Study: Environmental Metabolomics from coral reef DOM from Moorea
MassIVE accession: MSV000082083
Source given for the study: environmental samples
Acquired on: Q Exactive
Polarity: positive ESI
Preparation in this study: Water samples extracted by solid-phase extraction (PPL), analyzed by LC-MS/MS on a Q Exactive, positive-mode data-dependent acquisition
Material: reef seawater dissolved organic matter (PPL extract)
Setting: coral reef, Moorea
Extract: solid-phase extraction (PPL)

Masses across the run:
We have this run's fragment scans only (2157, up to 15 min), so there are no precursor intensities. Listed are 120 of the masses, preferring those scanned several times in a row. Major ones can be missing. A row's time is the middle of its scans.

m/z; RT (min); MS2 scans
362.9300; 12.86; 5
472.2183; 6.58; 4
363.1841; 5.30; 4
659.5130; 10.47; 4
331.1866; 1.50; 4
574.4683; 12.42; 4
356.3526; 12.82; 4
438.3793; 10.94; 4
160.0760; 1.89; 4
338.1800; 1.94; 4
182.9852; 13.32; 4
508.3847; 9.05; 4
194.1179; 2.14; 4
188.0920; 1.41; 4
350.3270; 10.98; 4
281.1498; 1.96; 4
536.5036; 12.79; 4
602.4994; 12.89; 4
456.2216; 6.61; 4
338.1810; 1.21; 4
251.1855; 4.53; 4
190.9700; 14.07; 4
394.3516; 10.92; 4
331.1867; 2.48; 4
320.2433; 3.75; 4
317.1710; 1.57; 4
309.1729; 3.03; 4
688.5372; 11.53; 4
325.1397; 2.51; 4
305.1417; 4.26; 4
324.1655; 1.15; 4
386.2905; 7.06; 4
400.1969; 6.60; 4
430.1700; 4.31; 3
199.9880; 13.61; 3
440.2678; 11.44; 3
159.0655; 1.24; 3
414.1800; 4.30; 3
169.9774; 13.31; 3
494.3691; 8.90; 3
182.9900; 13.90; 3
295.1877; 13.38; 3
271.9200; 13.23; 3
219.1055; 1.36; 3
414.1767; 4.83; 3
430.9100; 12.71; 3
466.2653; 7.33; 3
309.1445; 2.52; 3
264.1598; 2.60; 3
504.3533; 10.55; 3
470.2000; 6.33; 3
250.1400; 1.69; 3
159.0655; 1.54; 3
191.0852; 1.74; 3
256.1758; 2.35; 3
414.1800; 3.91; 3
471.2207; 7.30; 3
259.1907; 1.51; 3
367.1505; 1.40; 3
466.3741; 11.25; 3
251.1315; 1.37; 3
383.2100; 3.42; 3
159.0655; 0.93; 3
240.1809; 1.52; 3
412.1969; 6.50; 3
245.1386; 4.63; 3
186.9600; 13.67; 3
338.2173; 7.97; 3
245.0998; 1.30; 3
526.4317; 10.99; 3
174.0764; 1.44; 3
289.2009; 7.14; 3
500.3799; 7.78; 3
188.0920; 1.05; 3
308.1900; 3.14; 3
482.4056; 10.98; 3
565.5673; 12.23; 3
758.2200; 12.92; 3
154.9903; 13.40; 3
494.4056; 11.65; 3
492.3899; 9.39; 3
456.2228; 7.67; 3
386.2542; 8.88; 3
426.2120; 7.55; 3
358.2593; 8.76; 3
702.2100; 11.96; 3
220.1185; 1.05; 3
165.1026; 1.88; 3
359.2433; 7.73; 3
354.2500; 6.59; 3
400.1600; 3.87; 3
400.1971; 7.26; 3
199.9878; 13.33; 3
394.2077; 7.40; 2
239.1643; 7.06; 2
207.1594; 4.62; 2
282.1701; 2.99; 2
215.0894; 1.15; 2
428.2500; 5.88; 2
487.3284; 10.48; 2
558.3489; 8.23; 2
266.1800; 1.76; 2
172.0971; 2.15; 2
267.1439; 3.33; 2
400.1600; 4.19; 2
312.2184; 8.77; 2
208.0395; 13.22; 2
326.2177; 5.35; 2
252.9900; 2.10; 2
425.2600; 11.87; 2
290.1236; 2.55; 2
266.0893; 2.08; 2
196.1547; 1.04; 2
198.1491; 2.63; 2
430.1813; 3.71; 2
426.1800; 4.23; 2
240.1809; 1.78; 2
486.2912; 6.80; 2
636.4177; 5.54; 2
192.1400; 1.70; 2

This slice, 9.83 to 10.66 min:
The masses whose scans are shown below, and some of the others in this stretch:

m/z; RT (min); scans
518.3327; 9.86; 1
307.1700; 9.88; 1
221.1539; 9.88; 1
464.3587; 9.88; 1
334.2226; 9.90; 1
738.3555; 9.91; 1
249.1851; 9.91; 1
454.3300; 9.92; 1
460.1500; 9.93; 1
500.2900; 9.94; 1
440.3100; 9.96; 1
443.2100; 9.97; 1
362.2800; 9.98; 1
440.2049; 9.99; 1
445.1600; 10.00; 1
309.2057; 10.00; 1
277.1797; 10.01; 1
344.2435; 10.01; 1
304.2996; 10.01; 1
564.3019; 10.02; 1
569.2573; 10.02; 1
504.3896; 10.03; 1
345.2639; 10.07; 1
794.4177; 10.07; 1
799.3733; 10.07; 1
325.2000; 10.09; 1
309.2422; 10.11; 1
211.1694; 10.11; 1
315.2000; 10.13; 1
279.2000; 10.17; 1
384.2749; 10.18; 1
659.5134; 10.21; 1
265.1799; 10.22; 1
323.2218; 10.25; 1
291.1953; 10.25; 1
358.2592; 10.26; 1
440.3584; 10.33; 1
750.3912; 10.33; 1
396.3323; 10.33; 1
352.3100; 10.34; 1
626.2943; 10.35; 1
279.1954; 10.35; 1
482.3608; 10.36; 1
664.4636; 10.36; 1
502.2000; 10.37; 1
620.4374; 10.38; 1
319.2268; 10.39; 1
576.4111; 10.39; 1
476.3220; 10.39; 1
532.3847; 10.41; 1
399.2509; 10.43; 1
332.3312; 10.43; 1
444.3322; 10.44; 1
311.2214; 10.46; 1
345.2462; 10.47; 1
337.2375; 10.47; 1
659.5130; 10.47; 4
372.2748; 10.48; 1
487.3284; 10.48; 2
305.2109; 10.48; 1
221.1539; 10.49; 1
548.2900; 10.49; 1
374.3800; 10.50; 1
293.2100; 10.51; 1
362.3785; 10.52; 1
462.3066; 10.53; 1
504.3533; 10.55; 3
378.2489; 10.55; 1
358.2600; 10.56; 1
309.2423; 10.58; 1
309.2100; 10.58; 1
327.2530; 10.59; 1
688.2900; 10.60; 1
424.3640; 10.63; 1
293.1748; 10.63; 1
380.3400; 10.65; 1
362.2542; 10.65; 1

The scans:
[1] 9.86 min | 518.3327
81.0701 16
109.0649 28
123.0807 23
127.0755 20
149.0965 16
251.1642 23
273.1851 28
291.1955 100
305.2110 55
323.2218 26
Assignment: C26H48NO9+; most likely C26H44O9 as [M+NH4]+. No structure assigned. Confidence 0.97.
Peak formulas, by exact mass:
- 81.0701 C6H9+
- 109.0649 C7H9O+
- 123.0807 C8H11O+
- 127.0755 C7H11O2+
- 149.0965 C10H13O+
- 251.1642 C15H23O3+
- 273.1851 C18H25O2+
- 323.2218 C19H31O4+ (C7H17NO5 lost)

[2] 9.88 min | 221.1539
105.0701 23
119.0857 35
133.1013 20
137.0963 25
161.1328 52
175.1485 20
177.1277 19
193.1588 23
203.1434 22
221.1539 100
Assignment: Composition C14H21O2+; not identified further. Confidence 1.00.
Peak formulas, by exact mass:
- 105.0701 C8H9+ (C6H12O2 lost)
- 119.0857 C9H11+ (C5H10O2 lost)
- 133.1013 C10H13+ (C4H8O2 lost)
- 137.0963 C9H13O+ (C5H8O lost)
- 161.1328 C12H17+ (C2H4O2 lost)
- 175.1485 C13H19+ (CH2O2 lost)
- 177.1277 C12H17O+ (C2H4O lost)
- 193.1588 C13H21O+ (CO lost)
- 203.1434 C14H19O+ (H2O lost)
- 221.1539 C14H21O2+ (precursor)

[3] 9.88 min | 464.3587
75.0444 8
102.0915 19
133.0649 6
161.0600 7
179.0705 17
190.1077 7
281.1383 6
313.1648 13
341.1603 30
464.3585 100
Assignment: Small ions: 102.0915 C5H12NO+, 75.0444 C3H7O2+.

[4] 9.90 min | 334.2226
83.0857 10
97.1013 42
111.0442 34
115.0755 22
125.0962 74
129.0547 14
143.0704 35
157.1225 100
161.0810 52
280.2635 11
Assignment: C16H32NO6+; most likely C16H28O6 as [M+NH4]+. No structure assigned. Confidence 0.98.
Peak formulas, by exact mass:
- 83.0857 C6H11+
- 97.1013 C7H13+
- 111.0442 C6H7O2+
- 115.0755 C6H11O2+
- 125.0962 C8H13O+
- 129.0547 C6H9O3+
- 143.0704 C7H11O3+ (C9H21NO3 lost)
- 157.1225 C9H17O2+ (C7H15NO4 lost)
- 161.0810 C7H13O4+ (C9H19NO2 lost)

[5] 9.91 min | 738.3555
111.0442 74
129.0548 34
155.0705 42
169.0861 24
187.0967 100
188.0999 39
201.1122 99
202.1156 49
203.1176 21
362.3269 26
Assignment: Composition C33H56NO17+; not identified further. Confidence 0.92. Likely class: Carboxylic acids and derivatives. A better scan would help confirm this.
Peak formulas, by exact mass:
- 111.0442 C6H7O2+
- 129.0548 C6H9O3+
- 155.0705 C8H11O3+
- 169.0861 C9H13O3+
- 187.0967 C9H15O4+
- 201.1122 C10H17O4+
- 362.3269 C20H44NO4+

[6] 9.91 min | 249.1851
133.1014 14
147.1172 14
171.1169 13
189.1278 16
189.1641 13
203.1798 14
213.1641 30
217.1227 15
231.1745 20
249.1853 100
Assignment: Composition C16H25O2+; not identified further. Confidence 0.99.
Peak formulas, by exact mass:
- 133.1014 C10H13+ (C6H12O2 lost)
- 147.1172 C11H15+ (C5H10O2 lost)
- 171.1169 C13H15+
- 189.1278 C13H17O+ (C3H8O lost)
- 189.1641 C14H21+ (C2H4O2 lost)
- 203.1798 C15H23+ (CH2O2 lost)
- 213.1641 C16H21+ (2 H2O lost)
- 231.1745 C16H23O+ (H2O lost)
- 249.1853 C16H25O2+ (precursor)

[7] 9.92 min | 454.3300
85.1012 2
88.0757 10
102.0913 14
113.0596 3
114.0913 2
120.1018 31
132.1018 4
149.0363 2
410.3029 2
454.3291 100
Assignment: Ion formula probably C22H49NO6P+. A better scan would help confirm this. Confidence 0.59.
Peak formulas, by exact mass:
- 85.1012 C6H13+
- 88.0757 C4H10NO+
- 102.0913 C5H12NO+
- 113.0596 C6H9O2+
- 114.0913 C6H12NO+
- 120.1018 C5H14NO2+
- 132.1018 C6H14NO2+
- 149.0363 C5H10O3P+
- 410.3029 C20H45NO5P+ (C2H4O lost)
- 454.3291 C22H49NO6P+ (precursor)

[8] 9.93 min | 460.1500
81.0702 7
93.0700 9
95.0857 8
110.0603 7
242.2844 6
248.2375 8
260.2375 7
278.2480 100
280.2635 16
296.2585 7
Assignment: Small ions: 110.0603 C6H8NO+, 95.0857 C7H11+, 93.0700 C7H9+, 81.0702 C6H9+.

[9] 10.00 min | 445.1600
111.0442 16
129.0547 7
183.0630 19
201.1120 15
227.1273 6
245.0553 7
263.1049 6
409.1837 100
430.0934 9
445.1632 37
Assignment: C19H31ClNaO8+; most likely C19H31ClO8 as [M+Na]+. No structure assigned. Confidence 0.90.
Peak formulas, by exact mass:
- 111.0442 C6H7O2+
- 129.0547 C6H9O3+
- 183.0630 C7H12NaO4+
- 201.1120 C10H17O4+
- 227.1273 C12H19O4+
- 245.0553 C9H15ClNaO4+
- 409.1837 C19H30NaO8+ (HCl lost)
- 445.1632 C19H31ClNaO8+ (precursor)

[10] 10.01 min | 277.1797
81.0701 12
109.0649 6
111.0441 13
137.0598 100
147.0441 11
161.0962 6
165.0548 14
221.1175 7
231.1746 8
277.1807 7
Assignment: Composition C17H25O3+; not identified further. Confidence 1.00.
Peak formulas, by exact mass:
- 81.0701 C6H9+ (C11H16O3 lost)
- 109.0649 C7H9O+ (C10H16O2 lost)
- 111.0441 C6H7O2+ (C11H18O lost)
- 137.0598 C8H9O2+ (C9H16O lost)
- 147.0441 C9H7O2+ (C8H18O lost)
- 161.0962 C11H13O+ (C6H12O2 lost)
- 165.0548 C9H9O3+ (C8H16 lost)
- 221.1175 C13H17O3+ (C4H8 lost)
- 231.1746 C16H23O+ (CH2O2 lost)
- 277.1807 C17H25O3+ (precursor)

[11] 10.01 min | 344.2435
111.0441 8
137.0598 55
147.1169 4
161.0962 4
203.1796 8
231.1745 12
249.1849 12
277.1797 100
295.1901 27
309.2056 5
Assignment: Composition C18H34NO5+; not identified further. Confidence 1.00.
Peak formulas, by exact mass:
- 111.0441 C6H7O2+
- 137.0598 C8H9O2+
- 203.1796 C15H23+
- 231.1745 C16H23O+
- 249.1849 C16H25O2+
- 277.1797 C17H25O3+
- 295.1901 C17H27O4+
- 309.2056 C18H29O4+ (H2O + NH3 lost)

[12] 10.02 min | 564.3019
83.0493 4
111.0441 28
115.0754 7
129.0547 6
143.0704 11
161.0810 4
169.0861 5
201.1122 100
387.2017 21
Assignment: Composition C26H46NO12+; not identified further. Confidence 0.99. Likely class: Carboxylic acids and derivatives.
Peak formulas, by exact mass:
- 111.0441 C6H7O2+
- 115.0754 C6H11O2+
- 129.0547 C6H9O3+
- 143.0704 C7H11O3+
- 169.0861 C9H13O3+
- 201.1122 C10H17O4+
- 387.2017 C19H31O8+ (C7H15NO4 lost)

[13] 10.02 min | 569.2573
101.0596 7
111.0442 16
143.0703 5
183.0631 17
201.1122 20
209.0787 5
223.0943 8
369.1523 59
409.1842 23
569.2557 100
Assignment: C26H42NaO12+; most likely C26H42O12 as [M+Na]+. No structure assigned. Confidence 0.98. Likely class: Carboxylic acids and derivatives.
Peak formulas, by exact mass:
- 101.0596 C5H9O2+
- 111.0442 C6H7O2+
- 143.0703 C7H11O3+
- 183.0631 C7H12NaO4+
- 201.1122 C10H17O4+
- 209.0787 C9H14NaO4+
- 223.0943 C10H16NaO4+
- 369.1523 C16H26NaO8+
- 409.1842 C19H30NaO8+ (C7H12O4 lost)
- 569.2557 C26H42NaO12+ (precursor)

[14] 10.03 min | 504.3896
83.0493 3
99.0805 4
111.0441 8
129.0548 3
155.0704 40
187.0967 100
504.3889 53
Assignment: Precursor ion composition C27H54NO7+; no structure assigned.
Peak formulas, by exact mass:
- 111.0441 C6H7O2+
- 155.0704 C8H11O3+
- 187.0967 C9H15O4+
- 504.3889 C27H54NO7+ (precursor)

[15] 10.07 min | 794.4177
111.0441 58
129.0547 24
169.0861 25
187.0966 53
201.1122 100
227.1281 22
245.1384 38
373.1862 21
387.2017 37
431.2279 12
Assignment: C37H64NO17+; most likely C37H60O17 as [M+NH4]+. No structure assigned. Confidence 0.90.
Peak formulas, by exact mass:
- 111.0441 C6H7O2+
- 129.0547 C6H9O3+
- 169.0861 C9H13O3+
- 187.0966 C9H15O4+
- 201.1122 C10H17O4+
- 227.1281 C12H19O4+
- 245.1384 C12H21O5+
- 373.1862 C18H29O8+
- 387.2017 C19H31O8+
- 431.2279 C21H35O9+

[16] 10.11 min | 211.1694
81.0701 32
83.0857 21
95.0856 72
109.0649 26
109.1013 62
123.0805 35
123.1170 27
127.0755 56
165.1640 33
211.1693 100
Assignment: C13H23O2+; most likely C13H22O2 as [M+H]+. No structure assigned. Confidence 0.99.
Peak formulas, by exact mass:
- 81.0701 C6H9+ (C7H14O2 lost)
- 83.0857 C6H11+ (C7H12O2 lost)
- 95.0856 C7H11+ (C6H12O2 lost)
- 109.0649 C7H9O+ (C6H14O lost)
- 109.1013 C8H13+ (C5H10O2 lost)
- 123.0805 C8H11O+ (C5H12O lost)
- 123.1170 C9H15+ (C4H8O2 lost)
- 127.0755 C7H11O2+ (C6H12 lost)
- 165.1640 C12H21+ (CH2O2 lost)
- 211.1693 C13H23O2+ (precursor)

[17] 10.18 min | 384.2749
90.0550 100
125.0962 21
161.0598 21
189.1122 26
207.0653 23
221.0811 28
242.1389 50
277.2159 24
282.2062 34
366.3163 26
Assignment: C21H38NO5+; most likely C21H37NO5 as [M+H]+. No structure assigned. Confidence 0.83. Likely class: Carboxylic acids and derivatives.
Peak formulas, by exact mass:
- 90.0550 C3H8NO2+
- 125.0962 C8H13O+
- 161.0598 C10H9O2+
- 189.1122 C9H17O4+ (C12H21NO lost)
- 207.0653 C11H11O4+
- 242.1389 C12H20NO4+ (C9H18O lost)
- 277.2159 C18H29O2+ (C3H9NO3 lost)
- 282.2062 C16H28NO3+ (C5H10O2 lost)

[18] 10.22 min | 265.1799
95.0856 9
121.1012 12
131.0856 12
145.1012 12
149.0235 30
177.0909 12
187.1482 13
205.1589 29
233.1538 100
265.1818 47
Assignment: C16H25O3+; most likely C16H24O3 as [M+H]+. No structure assigned. Confidence 0.88.
Peak formulas, by exact mass:
- 95.0856 C7H11+ (C9H14O3 lost)
- 121.1012 C9H13+ (C7H12O3 lost)
- 131.0856 C10H11+ (C6H14O3 lost)
- 145.1012 C11H13+ (C5H12O3 lost)
- 177.0909 C11H13O2+ (C5H12O lost)
- 187.1482 C14H19+ (C2H6O3 lost)
- 205.1589 C14H21O+ (C2H4O2 lost)
- 233.1538 C15H21O2+ (CH4O lost)
- 265.1818 C16H25O3+ (precursor)

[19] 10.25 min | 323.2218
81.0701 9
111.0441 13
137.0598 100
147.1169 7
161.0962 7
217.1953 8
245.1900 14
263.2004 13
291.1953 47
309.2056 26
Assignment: Composition C19H31O4+; not identified further. Confidence 0.97.
Peak formulas, by exact mass:
- 81.0701 C6H9+
- 111.0441 C6H7O2+
- 137.0598 C8H9O2+ (C11H22O2 lost)
- 147.1169 C11H15+ (C8H16O4 lost)
- 161.0962 C11H13O+ (C8H18O3 lost)
- 217.1953 C16H25+ (C3H6O4 lost)
- 245.1900 C17H25O+ (C2H6O3 lost)
- 263.2004 C17H27O2+ (C2H4O2 lost)
- 291.1953 C18H27O3+ (CH4O lost)
- 309.2056 C18H29O4+ (CH2 lost)

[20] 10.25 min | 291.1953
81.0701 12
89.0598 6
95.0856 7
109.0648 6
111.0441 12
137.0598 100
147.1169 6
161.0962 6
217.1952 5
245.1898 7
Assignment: Composition C18H27O3+; not identified further. Confidence 0.99.
Peak formulas, by exact mass:
- 81.0701 C6H9+
- 95.0856 C7H11+ (C11H16O3 lost)
- 109.0648 C7H9O+ (C11H18O2 lost)
- 111.0441 C6H7O2+ (C12H20O lost)
- 137.0598 C8H9O2+ (C10H18O lost)
- 147.1169 C11H15+ (C7H12O3 lost)
- 161.0962 C11H13O+ (C7H14O2 lost)
- 217.1952 C16H25+ (C2H2O3 lost)
- 245.1898 C17H25O+ (CH2O2 lost)

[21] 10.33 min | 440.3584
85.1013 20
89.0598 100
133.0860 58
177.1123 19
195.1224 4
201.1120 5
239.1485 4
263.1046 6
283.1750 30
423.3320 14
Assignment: C22H50NO7+; most likely C22H46O7 as [M+NH4]+. No structure assigned. Confidence 0.98. Likely class: Organooxygen compounds.
Peak formulas, by exact mass:
- 85.1013 C6H13+
- 89.0598 C4H9O2+
- 133.0860 C6H13O3+
- 177.1123 C8H17O4+
- 201.1120 C10H17O4+
- 239.1485 C10H23O6+
- 283.1750 C12H27O7+ (C10H23N lost)
- 423.3320 C22H47O7+ (NH3 lost)
Ranked candidates for C22H46O7 [M+NH4]+:
- CCCCCCCCCCOCCOCCOCCOCCOCCOCCO 0.45
- CC(C)CCCCCCCOCCOCCOCCOCCOCCOCCO 0.06
- not listed 0.49

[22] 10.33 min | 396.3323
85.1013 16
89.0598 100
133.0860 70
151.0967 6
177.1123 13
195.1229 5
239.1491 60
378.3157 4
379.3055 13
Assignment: Tentatively 2-[2-[2-[2-(2-decoxyethoxy)ethoxy]ethoxy]ethoxy]ethanol, CCCCCCCCCCOCCOCCOCCOCCOCCO or a related isomer (C20H42O6, [M+NH4]+). Confidence 0.50. Likely class: Organooxygen compounds.
Peak formulas, by exact mass:
- 85.1013 C6H13+
- 89.0598 C4H9O2+
- 133.0860 C6H13O3+
- 151.0967 C6H15O4+
- 177.1123 C8H17O4+
- 195.1229 C8H19O5+
- 239.1491 C10H23O6+ (C10H23N lost)
- 379.3055 C20H43O6+ (NH3 lost)

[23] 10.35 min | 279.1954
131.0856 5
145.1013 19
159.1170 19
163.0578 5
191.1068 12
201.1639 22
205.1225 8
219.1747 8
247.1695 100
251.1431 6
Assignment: Composition C17H27O3+; not identified further. Confidence 1.00.
Peak formulas, by exact mass:
- 131.0856 C10H11+ (C7H16O3 lost)
- 145.1013 C11H13+ (C6H14O3 lost)
- 159.1170 C12H15+ (C5H12O3 lost)
- 191.1068 C12H15O2+ (C5H12O lost)
- 201.1639 C15H21+ (C2H6O3 lost)
- 205.1225 C13H17O2+ (C4H10O lost)
- 219.1747 C15H23O+ (C2H4O2 lost)
- 247.1695 C16H23O2+ (CH4O lost)

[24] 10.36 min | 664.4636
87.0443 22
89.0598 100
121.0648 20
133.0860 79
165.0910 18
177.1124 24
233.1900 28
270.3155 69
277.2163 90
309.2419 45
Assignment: Composition C34H66NO11+; not identified further. Confidence 1.00.
Peak formulas, by exact mass:
- 87.0443 C4H7O2+
- 89.0598 C4H9O2+
- 121.0648 C8H9O+
- 133.0860 C6H13O3+
- 165.0910 C10H13O2+
- 177.1124 C8H17O4+
- 233.1900 C16H25O+
- 270.3155 C18H40N+
- 277.2163 C18H29O2+
- 309.2419 C19H33O3+

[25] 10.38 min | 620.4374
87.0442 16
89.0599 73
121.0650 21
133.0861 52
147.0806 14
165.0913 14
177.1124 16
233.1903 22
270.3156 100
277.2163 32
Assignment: Composition C32H62NO10+; not identified further. Confidence 1.00.
Peak formulas, by exact mass:
- 87.0442 C4H7O2+
- 89.0599 C4H9O2+
- 121.0650 C8H9O+
- 133.0861 C6H13O3+
- 147.0806 C10H11O+
- 165.0913 C10H13O2+
- 177.1124 C8H17O4+
- 233.1903 C16H25O+
- 270.3156 C18H40N+
- 277.2163 C18H29O2+

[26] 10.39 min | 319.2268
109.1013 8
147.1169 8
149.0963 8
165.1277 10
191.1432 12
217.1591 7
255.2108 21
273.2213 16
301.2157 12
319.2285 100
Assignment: Composition C20H31O3+; not identified further. Confidence 1.00. Likely class: Prenol lipids.
Peak formulas, by exact mass:
- 109.1013 C8H13+
- 147.1169 C11H15+ (C9H16O3 lost)
- 149.0963 C10H13O+ (C10H18O2 lost)
- 165.1277 C11H17O+ (C9H14O2 lost)
- 191.1432 C13H19O+ (C7H12O2 lost)
- 217.1591 C15H21O+ (C5H10O2 lost)
- 255.2108 C19H27+ (CH2O2 + H2O lost)
- 273.2213 C19H29O+ (CH2O2 lost)
- 301.2157 C20H29O2+ (H2O lost)
- 319.2285 C20H31O3+ (precursor)

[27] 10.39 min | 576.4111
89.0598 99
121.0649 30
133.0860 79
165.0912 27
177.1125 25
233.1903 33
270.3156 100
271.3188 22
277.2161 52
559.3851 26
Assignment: Composition C30H58NO9+; not identified further. Confidence 1.00.
Peak formulas, by exact mass:
- 89.0598 C4H9O2+
- 121.0649 C8H9O+
- 133.0860 C6H13O3+
- 165.0912 C10H13O2+
- 177.1125 C8H17O4+
- 233.1903 C16H25O+
- 270.3156 C18H40N+
- 277.2161 C18H29O2+
- 559.3851 C30H55O9+ (NH3 lost)

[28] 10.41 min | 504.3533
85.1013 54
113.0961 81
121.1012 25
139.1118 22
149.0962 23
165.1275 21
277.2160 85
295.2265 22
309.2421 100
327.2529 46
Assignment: C26H50NO8+; most likely C26H46O8 as [M+NH4]+. No structure assigned. Confidence 0.88.
Peak formulas, by exact mass:
- 85.1013 C6H13+
- 113.0961 C7H13O+
- 121.1012 C9H13+
- 139.1118 C9H15O+
- 149.0962 C10H13O+
- 165.1275 C11H17O+
- 277.2160 C18H29O2+
- 295.2265 C18H31O3+
- 309.2421 C19H33O3+ (C7H17NO5 lost)
- 327.2529 C19H35O4+ (C7H15NO4 lost)

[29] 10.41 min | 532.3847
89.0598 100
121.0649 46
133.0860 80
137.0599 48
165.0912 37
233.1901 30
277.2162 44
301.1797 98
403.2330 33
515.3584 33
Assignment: Composition C28H54NO8+; not identified further. Confidence 0.99. Likely class: Benzene and substituted derivatives.
Peak formulas, by exact mass:
- 121.0649 C8H9O+
- 137.0599 C8H9O2+
- 165.0912 C10H13O2+
- 233.1901 C16H25O+
- 277.2162 C18H29O2+
- 403.2330 C20H35O8+ (C8H19N lost)
- 515.3584 C28H51O8+ (NH3 lost)

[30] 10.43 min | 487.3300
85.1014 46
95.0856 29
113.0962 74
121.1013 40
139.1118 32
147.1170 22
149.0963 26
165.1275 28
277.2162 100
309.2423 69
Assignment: Elutes with scan 28, and together they fit one molecule, C26H46O8, as [M+NH4]+ there and [M+H]+ here. From this scan alone: Small ions: 165.1275 C11H17O+, 149.0963 C10H13O+, 147.1170 C11H15+, 139.1118 C9H15O+, 121.1013 C9H13+, 113.0962 C7H13O+, 95.0856 C7H11+, 85.1014 C6H13+.

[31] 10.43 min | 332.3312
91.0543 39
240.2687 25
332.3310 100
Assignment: Benzyl-dimethyl-tetradecylammonium, CCCCCCCCCCCCCC[N+](C)(C)Cc1ccccc1 or a close isomer (C23H42N, [M]+). Confidence 0.99. Likely class: Benzene and substituted derivatives.
Peak formulas, by exact mass:
- 91.0543 C7H7+
- 240.2687 C16H34N+ (C7H8 lost)
- 332.3310 C23H42N+ (precursor)

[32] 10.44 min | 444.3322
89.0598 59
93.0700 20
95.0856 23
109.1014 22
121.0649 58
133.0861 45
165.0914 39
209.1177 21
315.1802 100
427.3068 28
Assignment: Composition C24H46NO6+; not identified further. Confidence 1.00.
Peak formulas, by exact mass:
- 93.0700 C7H9+
- 95.0856 C7H11+
- 109.1014 C8H13+
- 121.0649 C8H9O+
- 165.0914 C10H13O2+
- 209.1177 C12H17O3+
- 315.1802 C16H27O6+ (C8H19N lost)
- 427.3068 C24H43O6+ (NH3 lost)

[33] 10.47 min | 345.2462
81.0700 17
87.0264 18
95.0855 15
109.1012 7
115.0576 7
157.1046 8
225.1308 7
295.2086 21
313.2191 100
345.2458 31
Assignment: Neutral losses: CH4O to 313.2191. Small ions: 109.1012 C8H13+, 95.0855 C7H11+, 81.0700 C6H9+. Candidate ion formulas, none certain: C19H37O3S+ 0.49.

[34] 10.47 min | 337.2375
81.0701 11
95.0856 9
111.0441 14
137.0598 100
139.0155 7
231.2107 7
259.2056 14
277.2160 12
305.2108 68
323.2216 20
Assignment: C20H33O4+; most likely C20H32O4 as [M+H]+. No structure assigned. Confidence 0.91.
Peak formulas, by exact mass:
- 81.0701 C6H9+
- 95.0856 C7H11+
- 111.0441 C6H7O2+
- 137.0598 C8H9O2+
- 231.2107 C17H27+ (C3H6O4 lost)
- 259.2056 C18H27O+ (C2H6O3 lost)
- 277.2160 C18H29O2+ (C2H4O2 lost)
- 305.2108 C19H29O3+ (CH4O lost)
- 323.2216 C19H31O4+ (CH2 lost)

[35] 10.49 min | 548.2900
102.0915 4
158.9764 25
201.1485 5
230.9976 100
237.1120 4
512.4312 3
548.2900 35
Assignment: Candidate ion formulas, none certain: C26H48NO7P2+ 0.31.

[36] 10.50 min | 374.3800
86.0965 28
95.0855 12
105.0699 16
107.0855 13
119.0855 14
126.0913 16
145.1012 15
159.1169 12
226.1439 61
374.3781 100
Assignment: Small ions: 159.1169 C12H15+, 145.1012 C11H13+, 126.0913 C7H12NO+, 119.0855 C9H11+, 107.0855 C8H11+, 105.0699 C8H9+, 95.0855 C7H11+, 86.0965 C5H12N+. Often a marker: 86.0965 (leucine or isoleucine immonium); isomers are possible.

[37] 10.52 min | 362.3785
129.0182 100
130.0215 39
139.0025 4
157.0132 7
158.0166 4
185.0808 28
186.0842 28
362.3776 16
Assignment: Ion formula probably C25H48N+. A better scan would help confirm this. Some main peaks are unassigned, so the spectrum may be mixed.

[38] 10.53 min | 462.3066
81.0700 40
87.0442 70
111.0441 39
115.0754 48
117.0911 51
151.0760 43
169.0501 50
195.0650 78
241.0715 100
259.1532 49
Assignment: Ion formula probably C23H44NO8+. Confidence 0.57.
Peak formulas, by exact mass:
- 81.0700 C6H9+
- 87.0442 C4H7O2+
- 111.0441 C6H7O2+
- 115.0754 C6H11O2+
- 117.0911 C6H13O2+
- 151.0760 C9H11O2+
- 169.0501 C8H9O4+
- 195.0650 C10H11O4+
- 241.0715 C11H13O6+
- 259.1532 C13H23O5+

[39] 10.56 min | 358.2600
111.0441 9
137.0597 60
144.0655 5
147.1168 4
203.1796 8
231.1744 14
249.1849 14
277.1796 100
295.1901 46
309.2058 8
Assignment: Tentatively COC(=O)CCCCCCCCCCC1(OC)OC(=O)C(C)=C1C or a related isomer (C19H32O5, [M+NH4]+). Confidence 0.59.
Peak formulas, by exact mass:
- 111.0441 C6H7O2+
- 137.0597 C8H9O2+
- 147.1168 C11H15+
- 231.1744 C16H23O+
- 249.1849 C16H25O2+
- 277.1796 C17H25O3+
- 295.1901 C17H27O4+
- 309.2058 C18H29O4+

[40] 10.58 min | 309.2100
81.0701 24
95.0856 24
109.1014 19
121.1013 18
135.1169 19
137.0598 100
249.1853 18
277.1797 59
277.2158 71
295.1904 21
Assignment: Small ions: 135.1169 C10H15+, 121.1013 C9H13+, 109.1014 C8H13+, 95.0856 C7H11+, 81.0701 C6H9+.

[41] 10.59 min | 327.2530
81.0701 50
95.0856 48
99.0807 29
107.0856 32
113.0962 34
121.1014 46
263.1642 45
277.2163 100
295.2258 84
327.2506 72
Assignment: Neutral losses: CH4O to 295.2258. Small ions: 121.1014 C9H13+, 113.0962 C7H13O+, 107.0856 C8H11+, 99.0807 C6H11O+, 95.0856 C7H11+, 81.0701 C6H9+.

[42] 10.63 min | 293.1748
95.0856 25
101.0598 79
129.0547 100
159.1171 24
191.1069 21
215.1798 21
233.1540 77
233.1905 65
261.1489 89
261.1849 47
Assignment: C17H25O4+; most likely C17H24O4 as [M+H]+. No structure assigned. A better scan would help confirm this. Confidence 0.80.
Peak formulas, by exact mass:
- 95.0856 C7H11+ (C10H14O4 lost)
- 101.0598 C5H9O2+ (C12H16O2 lost)
- 129.0547 C6H9O3+ (C11H16O lost)
- 159.1171 C12H15+ (C5H10O4 lost)
- 191.1069 C12H15O2+ (C5H10O2 lost)
- 215.1798 C16H23+ (CH2O4 lost)
- 233.1540 C15H21O2+ (C2H4O2 lost)
- 261.1489 C16H21O3+ (CH4O lost)

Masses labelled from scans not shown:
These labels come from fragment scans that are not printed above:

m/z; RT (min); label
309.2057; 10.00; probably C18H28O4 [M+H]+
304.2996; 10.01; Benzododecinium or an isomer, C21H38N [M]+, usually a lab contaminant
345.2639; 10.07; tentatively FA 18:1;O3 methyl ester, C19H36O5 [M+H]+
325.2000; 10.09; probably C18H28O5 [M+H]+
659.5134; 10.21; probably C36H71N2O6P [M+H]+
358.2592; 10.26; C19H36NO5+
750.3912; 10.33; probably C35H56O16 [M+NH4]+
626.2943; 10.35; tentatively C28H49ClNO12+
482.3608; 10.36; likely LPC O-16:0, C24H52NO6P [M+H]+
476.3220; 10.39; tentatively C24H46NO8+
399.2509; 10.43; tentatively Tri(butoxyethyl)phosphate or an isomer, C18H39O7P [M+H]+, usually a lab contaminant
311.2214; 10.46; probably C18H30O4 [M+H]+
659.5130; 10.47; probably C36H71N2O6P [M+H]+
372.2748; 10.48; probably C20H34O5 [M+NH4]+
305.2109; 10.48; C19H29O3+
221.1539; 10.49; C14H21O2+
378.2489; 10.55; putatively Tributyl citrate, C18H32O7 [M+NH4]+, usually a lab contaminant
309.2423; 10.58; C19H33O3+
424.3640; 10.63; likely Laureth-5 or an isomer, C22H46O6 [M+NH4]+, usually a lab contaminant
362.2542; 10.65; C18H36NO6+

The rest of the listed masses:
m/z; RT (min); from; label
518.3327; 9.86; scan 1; probably C26H44O9 [M+NH4]+
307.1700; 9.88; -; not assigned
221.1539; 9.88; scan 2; C14H21O2+
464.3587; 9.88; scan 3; not assigned
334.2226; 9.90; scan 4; probably C16H28O6 [M+NH4]+
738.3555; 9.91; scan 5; probably C33H56NO17+
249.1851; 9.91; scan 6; C16H25O2+
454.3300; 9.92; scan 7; tentatively C22H49NO6P+
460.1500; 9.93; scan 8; not assigned
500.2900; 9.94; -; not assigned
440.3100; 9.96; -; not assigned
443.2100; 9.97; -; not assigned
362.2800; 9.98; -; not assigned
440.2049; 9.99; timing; probably [M+NH4]+ of the molecule that gives 445.1600 (C19H31ClO8)
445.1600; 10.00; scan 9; probably C19H31ClO8 [M+Na]+
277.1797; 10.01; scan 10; C17H25O3+
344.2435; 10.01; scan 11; C18H34NO5+
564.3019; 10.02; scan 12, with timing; probably [M+NH4]+ of the molecule that gives 569.2573 (C26H42O12)
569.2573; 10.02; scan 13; probably C26H42O12 [M+Na]+
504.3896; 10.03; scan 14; C27H54NO7+
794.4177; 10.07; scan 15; probably C37H60O17 [M+NH4]+
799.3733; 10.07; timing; probably [M+Na]+ of the molecule that gives 794.4177 (C37H60O17)
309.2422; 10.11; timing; probably [M+H-2H2O]+ of the molecule that gives 345.2639 (tentatively FA 18:1;O3 methyl ester)
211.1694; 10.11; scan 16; probably C13H22O2 [M+H]+
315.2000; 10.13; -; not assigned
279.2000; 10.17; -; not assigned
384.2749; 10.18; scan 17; probably C21H37NO5 [M+H]+
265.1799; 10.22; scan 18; probably C16H24O3 [M+H]+
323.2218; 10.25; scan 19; C19H31O4+
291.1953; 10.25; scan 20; C18H27O3+
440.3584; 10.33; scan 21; probably C22H46O7 [M+NH4]+
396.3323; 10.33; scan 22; tentatively 2-[2-[2-[2-(2-decoxyethoxy)ethoxy]ethoxy]ethoxy]ethanol or an isomer, C20H42O6 [M+NH4]+, usually a lab contaminant
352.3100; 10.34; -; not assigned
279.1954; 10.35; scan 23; C17H27O3+
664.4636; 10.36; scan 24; C34H66NO11+
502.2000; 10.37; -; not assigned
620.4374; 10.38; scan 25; C32H62NO10+
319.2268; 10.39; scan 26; C20H31O3+
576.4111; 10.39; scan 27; C30H58NO9+
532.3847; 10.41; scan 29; C28H54NO8+
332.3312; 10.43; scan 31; Benzyl-dimethyl-tetradecylammonium or an isomer, C23H42N [M]+, usually a lab contaminant
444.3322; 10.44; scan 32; C24H46NO6+
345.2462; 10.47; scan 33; not assigned
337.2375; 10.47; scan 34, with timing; probably [M+H-H2O]+ of the molecule that gives 372.2748 (C20H34O5)
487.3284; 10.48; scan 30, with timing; probably [M+H]+ of the molecule that gives 504.3533 (C26H46O8)
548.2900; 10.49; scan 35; not assigned
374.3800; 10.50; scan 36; not assigned
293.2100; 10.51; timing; probably [M+H-H2O]+ of the molecule that gives 311.2214 (C18H30O4)
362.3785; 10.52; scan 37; tentatively C25H48N+ (the spectrum may be mixed)
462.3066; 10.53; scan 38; tentatively C23H44NO8+
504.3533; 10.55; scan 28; probably C26H46O8 [M+NH4]+
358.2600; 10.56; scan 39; tentatively COC(=O)CCCCCCCCCCC1(OC)OC(=O)C(C)=C1C or an isomer, C19H32O5 [M+NH4]+
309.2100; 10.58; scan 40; not assigned
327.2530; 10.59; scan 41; not assigned
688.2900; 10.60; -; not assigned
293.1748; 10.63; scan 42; probably C17H24O4 [M+H]+
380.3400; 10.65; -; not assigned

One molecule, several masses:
- At 10.00 min, 2 masses probably come from one molecule, C19H31ClO8: 445.1600 [M+Na]+ and 440.2049 [M+NH4]+.
- At 10.02 min, 2 masses probably come from one molecule, C26H42O12: 569.2573 [M+Na]+ and 564.3019 [M+NH4]+.
- At 10.07 min, 2 masses probably come from one molecule, tentatively FA 18:1;O3 methyl ester (C19H36O5): 345.2639 [M+H]+ and 309.2422 [M+H-2H2O]+.
- At 10.07 min, 2 masses probably come from one molecule, C37H60O17: 794.4177 [M+NH4]+ and 799.3733 [M+Na]+.
- At 10.46 min, 2 masses probably come from one molecule, C18H30O4: 311.2214 [M+H]+ and 293.2100 [M+H-H2O]+.
- At 10.48 min, 2 masses probably come from one molecule, C20H34O5: 372.2748 [M+NH4]+ and 337.2375 [M+H-H2O]+.
- At 10.55 min, 2 masses probably come from one molecule, C26H46O8: 504.3533 [M+NH4]+ and 487.3284 [M+H]+.